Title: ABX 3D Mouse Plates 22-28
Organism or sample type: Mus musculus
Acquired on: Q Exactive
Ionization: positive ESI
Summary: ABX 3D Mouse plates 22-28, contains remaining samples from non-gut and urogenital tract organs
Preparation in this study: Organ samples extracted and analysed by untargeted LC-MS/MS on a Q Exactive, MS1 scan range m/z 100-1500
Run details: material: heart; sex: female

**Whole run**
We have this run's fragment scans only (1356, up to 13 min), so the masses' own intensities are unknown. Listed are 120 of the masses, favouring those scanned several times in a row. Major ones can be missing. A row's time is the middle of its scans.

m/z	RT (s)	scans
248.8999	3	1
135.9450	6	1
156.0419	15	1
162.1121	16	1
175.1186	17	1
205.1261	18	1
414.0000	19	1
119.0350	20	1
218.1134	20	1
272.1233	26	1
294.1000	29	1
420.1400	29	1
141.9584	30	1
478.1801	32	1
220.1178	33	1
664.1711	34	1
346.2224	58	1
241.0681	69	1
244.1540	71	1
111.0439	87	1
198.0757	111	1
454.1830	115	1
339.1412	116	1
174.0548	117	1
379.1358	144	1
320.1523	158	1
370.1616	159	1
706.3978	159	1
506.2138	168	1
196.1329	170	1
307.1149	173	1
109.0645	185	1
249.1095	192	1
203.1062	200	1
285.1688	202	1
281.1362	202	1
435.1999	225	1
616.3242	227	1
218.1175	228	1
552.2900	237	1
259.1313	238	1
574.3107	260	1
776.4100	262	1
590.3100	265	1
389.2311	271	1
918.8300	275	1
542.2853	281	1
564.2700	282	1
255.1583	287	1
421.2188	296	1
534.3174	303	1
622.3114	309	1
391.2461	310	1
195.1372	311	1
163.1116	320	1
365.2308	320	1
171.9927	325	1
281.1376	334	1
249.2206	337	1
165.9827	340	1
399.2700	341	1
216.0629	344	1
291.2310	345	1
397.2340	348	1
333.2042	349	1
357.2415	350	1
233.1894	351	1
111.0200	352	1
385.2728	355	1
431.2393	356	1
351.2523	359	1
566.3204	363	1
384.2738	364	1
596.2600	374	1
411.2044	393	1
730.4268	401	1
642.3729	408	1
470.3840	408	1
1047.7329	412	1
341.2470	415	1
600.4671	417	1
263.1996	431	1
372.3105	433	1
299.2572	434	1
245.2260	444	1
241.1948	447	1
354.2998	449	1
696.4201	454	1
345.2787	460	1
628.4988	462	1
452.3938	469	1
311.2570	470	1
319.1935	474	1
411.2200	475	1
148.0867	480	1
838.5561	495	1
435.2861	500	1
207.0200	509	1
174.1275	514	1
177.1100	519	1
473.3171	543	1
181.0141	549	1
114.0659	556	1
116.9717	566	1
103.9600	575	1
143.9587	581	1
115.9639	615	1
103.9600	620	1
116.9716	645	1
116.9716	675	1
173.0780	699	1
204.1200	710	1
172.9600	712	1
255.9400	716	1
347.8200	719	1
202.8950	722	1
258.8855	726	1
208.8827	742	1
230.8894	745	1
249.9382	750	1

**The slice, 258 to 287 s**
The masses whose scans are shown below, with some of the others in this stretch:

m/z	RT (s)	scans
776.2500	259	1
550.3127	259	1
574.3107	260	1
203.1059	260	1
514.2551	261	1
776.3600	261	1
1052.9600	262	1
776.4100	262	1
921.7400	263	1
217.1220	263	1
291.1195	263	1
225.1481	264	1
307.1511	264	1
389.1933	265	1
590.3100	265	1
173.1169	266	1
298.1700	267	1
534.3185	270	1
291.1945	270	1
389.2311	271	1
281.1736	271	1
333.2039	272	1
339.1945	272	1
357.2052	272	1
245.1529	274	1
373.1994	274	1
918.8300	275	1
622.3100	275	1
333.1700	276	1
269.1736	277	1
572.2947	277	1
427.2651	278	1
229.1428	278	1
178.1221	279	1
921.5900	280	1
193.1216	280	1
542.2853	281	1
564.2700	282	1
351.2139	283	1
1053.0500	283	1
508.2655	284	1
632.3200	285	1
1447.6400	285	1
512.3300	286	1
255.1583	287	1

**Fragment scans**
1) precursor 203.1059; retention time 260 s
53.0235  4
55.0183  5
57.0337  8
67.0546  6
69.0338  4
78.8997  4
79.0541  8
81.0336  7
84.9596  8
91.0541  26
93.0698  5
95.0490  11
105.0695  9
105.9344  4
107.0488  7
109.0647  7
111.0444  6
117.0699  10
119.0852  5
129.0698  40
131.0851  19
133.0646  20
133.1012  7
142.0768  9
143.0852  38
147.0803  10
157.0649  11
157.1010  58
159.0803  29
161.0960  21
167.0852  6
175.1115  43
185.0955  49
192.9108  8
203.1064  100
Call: Assigned ions: 185.0955 C13H13O+, 175.1115 C12H15O+, 157.1010 C12H13+. Ion formula C13H15O2+; adduct and structure open. Confidence 1.00.

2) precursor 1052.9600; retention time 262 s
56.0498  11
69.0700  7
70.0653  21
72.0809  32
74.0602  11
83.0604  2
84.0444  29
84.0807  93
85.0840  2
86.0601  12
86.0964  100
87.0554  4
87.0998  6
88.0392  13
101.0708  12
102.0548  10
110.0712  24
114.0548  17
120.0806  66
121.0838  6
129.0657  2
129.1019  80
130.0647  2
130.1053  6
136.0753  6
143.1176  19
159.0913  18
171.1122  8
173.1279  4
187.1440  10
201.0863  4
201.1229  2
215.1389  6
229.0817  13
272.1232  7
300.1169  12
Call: Low-mass fragments fit 129.1019 C6H13N2O+, 120.0806 C8H10N+, 86.0964 C5H12N+, 84.0807 C5H10N+, 72.0809 C4H10N+.

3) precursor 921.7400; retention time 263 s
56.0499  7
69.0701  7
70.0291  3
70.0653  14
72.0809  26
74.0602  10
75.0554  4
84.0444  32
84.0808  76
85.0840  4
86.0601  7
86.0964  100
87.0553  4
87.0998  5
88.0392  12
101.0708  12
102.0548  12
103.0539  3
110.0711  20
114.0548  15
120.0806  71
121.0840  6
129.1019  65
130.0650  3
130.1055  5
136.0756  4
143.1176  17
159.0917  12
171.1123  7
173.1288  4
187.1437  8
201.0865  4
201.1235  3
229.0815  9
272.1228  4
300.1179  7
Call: Low-mass fragments fit 129.1019 C6H13N2O+, 120.0806 C8H10N+, 86.0964 C5H12N+, 84.0808 C5H10N+, 84.0444 C4H6NO+.

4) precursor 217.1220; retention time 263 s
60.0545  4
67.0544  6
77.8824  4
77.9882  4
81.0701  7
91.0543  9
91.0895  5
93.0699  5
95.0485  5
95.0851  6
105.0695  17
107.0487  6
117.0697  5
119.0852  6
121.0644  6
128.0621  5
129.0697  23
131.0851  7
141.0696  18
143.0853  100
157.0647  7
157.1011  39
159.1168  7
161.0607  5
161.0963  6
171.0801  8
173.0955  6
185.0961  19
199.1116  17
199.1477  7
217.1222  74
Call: Fragments: 185.0961 C13H13O+, 157.1011 C12H13+, 143.0853 C11H11+, 129.0697 C10H9+. Ion formula C14H17O2+; adduct and structure open. Confidence 0.98.

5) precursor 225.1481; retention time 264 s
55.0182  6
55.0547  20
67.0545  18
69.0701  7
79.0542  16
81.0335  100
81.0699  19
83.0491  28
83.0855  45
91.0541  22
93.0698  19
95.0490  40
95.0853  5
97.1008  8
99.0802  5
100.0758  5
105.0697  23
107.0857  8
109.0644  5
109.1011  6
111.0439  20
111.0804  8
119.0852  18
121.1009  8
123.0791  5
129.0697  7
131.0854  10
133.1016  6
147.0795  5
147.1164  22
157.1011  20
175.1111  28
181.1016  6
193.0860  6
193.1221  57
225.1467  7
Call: Peaks explained: 193.1221 C12H17O2+, 83.0855 C6H11+, 81.0335 C5H5O+. Likely formula C13H20O3 ([M+H]+, ion C13H21O3+). Confidence 0.97.
Candidates for C13H20O3 [M+H]+, with the chance of each: methyl 8-(furan-2-yl)octanoate, COC(=O)CCCCCCCc1ccco1, p=32%; 1-(furan-2-yl)-6-methoxy-6-methylheptan-3-one, COC(C)(C)CCC(=O)CCc1ccco1, p=4%; other, p=64%

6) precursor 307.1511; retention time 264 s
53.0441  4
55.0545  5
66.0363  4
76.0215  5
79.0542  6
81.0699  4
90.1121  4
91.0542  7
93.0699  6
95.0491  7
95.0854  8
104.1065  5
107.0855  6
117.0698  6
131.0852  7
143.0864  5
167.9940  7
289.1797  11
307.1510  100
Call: Best ion formula, uncertain: C15H24NaO5+. Another ion of the same compound would help confirm this. Confidence 0.69.

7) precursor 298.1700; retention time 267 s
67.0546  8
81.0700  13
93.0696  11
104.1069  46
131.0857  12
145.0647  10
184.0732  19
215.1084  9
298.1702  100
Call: Low-mass fragments fit 131.0857 C10H11+, 104.1069 C5H14NO+, 93.0696 C7H9+, 81.0700 C6H9+, 67.0546 C5H7+.

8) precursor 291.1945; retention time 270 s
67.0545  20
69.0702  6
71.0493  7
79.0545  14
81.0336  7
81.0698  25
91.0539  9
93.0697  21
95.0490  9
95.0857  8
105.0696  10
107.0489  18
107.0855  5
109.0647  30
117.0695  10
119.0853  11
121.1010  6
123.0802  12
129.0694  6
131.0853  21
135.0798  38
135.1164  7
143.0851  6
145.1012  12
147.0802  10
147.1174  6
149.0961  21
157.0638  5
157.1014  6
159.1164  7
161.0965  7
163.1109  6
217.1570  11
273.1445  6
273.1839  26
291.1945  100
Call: Assigned ions: 273.1839 C18H25O2+, 149.0961 C10H13O+, 135.0798 C9H11O+, 131.0853 C10H11+, 109.0647 C7H9O+, 81.0698 C6H9+. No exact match. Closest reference: FA 18:3;O2 ([M+H-H2O]+ 293.2111), shifted by -2.0157 (-H2). Ion formula C18H27O3+. The link is tentative.

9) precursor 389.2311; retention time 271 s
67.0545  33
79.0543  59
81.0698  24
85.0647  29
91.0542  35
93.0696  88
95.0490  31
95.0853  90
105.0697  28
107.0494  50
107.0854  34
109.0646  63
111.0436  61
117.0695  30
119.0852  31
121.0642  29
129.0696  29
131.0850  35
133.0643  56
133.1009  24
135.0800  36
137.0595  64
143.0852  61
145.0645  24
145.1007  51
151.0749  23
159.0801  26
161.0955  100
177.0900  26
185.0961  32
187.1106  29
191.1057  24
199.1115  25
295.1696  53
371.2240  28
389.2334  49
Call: Peaks explained: 161.0955 C11H13O+, 95.0853 C7H11+, 93.0696 C7H9+. Ion formula C23H33O5+; adduct and structure open. Confidence 0.99.

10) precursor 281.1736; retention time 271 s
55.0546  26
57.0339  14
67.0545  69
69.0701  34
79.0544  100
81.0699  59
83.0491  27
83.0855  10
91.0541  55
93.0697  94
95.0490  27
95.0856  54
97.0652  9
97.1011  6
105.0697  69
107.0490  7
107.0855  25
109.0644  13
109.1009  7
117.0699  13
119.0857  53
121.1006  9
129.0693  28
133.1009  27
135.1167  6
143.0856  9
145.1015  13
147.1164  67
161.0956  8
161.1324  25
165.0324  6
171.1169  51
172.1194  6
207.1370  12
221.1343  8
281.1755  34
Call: Peaks explained: 105.0697 C8H9+, 93.0697 C7H9+, 79.0544 C6H7+, 67.0545 C5H7+. Ion formula C16H25O4+; adduct and structure open. Confidence 1.00.

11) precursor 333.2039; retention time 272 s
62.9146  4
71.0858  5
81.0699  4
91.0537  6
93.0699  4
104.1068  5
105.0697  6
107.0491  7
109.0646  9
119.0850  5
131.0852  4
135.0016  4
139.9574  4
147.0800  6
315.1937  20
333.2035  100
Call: Mass differences fit H2O to 315.1937. Low-mass fragments fit 109.0646 C7H9O+, 107.0491 C7H7O+, 105.0697 C8H9+, 91.0537 C7H7+, 71.0858 C5H11+.

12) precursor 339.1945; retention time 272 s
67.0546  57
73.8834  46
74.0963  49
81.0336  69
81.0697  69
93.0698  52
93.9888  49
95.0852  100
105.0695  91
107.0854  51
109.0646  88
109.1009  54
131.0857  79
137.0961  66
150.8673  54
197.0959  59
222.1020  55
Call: Assigned ions: 131.0857 C10H11+, 109.0646 C7H9O+, 105.0695 C8H9+, 95.0852 C7H11+, 81.0697 C6H9+, 81.0336 C5H5O+. Best ion formula, uncertain: C22H27O3+. Confidence 0.76.

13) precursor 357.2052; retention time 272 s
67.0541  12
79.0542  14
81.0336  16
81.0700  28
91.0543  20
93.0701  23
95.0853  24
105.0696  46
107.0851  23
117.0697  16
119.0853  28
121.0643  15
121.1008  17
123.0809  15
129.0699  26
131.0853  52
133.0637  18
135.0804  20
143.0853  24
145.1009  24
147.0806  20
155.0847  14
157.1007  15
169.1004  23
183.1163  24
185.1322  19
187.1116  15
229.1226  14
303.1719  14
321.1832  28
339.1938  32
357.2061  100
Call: Fragment formulas: 339.1938 C22H27O3+, 131.0853 C10H11+, 105.0696 C8H9+. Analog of Prorenoate (CC12CCC(=O)C=C1C1CC1C1C2CCC2(C)C1CCC2(O)CCC(=O)O); mass difference -16.0313, -CH4. That gives C22H28O4 ([M+H]+). The scaffold is a hypothesis.

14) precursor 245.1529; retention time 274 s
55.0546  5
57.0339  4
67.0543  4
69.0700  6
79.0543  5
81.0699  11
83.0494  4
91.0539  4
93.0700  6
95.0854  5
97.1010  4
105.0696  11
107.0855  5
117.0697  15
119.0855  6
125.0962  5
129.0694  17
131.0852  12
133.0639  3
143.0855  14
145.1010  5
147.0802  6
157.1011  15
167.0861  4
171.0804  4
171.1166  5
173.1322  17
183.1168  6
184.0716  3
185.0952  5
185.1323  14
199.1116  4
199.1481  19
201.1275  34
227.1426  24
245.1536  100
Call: Peaks explained: 227.1426 C16H19O+, 201.1275 C14H17O+, 199.1481 C15H19+, 173.1322 C13H17+, 157.1011 C12H13+, 129.0694 C10H9+. Ion formula C16H21O2+; adduct and structure open. Confidence 1.00.

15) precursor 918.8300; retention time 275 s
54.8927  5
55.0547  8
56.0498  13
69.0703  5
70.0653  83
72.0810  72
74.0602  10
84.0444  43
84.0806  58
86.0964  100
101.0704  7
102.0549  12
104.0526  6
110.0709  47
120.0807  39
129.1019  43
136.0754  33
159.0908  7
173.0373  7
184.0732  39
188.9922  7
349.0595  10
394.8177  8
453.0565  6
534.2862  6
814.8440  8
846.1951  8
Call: Low-mass fragments fit 110.0709 C5H8N3+, 86.0964 C5H12N+, 84.0806 C5H10N+, 72.0810 C4H10N+, 70.0653 C4H8N+.

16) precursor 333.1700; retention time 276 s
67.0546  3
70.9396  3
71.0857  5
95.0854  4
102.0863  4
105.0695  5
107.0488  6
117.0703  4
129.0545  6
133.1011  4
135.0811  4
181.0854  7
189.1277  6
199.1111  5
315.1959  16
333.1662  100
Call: Low-mass fragments fit 133.1011 C10H13+, 129.0545 C6H9O3+, 107.0488 C7H7O+, 105.0695 C8H9+, 71.0857 C5H11+.

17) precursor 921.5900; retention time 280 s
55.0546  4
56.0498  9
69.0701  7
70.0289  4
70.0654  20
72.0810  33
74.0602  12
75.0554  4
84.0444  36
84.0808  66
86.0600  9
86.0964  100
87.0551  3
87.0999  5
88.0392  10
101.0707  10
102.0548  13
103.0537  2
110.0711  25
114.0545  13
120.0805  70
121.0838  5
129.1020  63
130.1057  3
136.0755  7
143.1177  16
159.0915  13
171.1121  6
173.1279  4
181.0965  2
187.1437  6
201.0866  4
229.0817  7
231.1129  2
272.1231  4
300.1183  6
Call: Low-mass fragments fit 129.1020 C6H13N2O+, 120.0805 C8H10N+, 86.0964 C5H12N+, 84.0808 C5H10N+, 84.0444 C4H6NO+.

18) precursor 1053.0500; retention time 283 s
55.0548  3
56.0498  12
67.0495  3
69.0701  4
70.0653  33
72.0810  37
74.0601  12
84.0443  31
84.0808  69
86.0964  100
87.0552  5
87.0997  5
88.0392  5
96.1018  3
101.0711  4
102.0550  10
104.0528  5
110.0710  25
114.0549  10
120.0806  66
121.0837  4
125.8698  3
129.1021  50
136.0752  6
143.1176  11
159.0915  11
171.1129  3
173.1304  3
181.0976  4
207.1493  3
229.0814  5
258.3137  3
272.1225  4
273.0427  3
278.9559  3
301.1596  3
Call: Low-mass fragments fit 129.1021 C6H13N2O+, 120.0806 C8H10N+, 86.0964 C5H12N+, 84.0808 C5H10N+, 72.0810 C4H10N+.

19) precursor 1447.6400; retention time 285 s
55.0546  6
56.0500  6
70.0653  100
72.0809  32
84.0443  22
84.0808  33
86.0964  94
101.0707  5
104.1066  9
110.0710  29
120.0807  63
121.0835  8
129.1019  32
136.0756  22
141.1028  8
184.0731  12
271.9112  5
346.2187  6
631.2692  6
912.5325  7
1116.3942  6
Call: Low-mass fragments fit 120.0807 C8H10N+, 86.0964 C5H12N+, 84.0808 C5H10N+, 72.0809 C4H10N+, 70.0653 C4H8N+.

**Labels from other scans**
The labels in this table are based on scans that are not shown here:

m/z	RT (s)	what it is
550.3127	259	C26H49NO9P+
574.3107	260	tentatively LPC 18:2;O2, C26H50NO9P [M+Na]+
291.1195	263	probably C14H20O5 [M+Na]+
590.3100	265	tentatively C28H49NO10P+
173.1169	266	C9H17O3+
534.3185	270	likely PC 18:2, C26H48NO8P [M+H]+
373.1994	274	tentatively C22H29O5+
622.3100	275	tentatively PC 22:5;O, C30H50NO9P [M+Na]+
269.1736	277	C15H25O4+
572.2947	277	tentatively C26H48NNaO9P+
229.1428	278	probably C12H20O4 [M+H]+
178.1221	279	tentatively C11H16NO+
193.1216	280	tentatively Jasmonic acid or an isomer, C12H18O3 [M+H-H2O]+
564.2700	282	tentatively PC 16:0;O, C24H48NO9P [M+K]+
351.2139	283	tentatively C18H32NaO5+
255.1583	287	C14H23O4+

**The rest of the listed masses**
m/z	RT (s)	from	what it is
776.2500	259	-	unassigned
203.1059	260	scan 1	C13H15O2+
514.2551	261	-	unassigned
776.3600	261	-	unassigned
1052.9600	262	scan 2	unassigned
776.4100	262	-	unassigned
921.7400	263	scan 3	unassigned
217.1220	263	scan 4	C14H17O2+
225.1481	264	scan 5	probably C13H20O3 [M+H]+
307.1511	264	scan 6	tentatively C15H24NaO5+
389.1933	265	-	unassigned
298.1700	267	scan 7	unassigned
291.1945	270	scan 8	C18H27O3+
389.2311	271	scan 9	C23H33O5+
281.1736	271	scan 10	C16H25O4+
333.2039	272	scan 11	unassigned
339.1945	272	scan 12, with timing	probably [M+H-H2O]+ of the molecule that gives 357.2052 (C22H28O4)
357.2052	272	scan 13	probably C22H28O4 [M+H]+
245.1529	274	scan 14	C16H21O2+
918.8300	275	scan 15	unassigned
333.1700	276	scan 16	unassigned
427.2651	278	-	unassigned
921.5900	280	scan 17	unassigned
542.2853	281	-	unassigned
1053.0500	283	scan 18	unassigned
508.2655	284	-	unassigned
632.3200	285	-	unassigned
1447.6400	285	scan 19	unassigned
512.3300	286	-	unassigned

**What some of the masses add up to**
- At 272 s, 2 masses probably come from one molecule, C22H28O4: 357.2052 [M+H]+ and 339.1945 [M+H-H2O]+.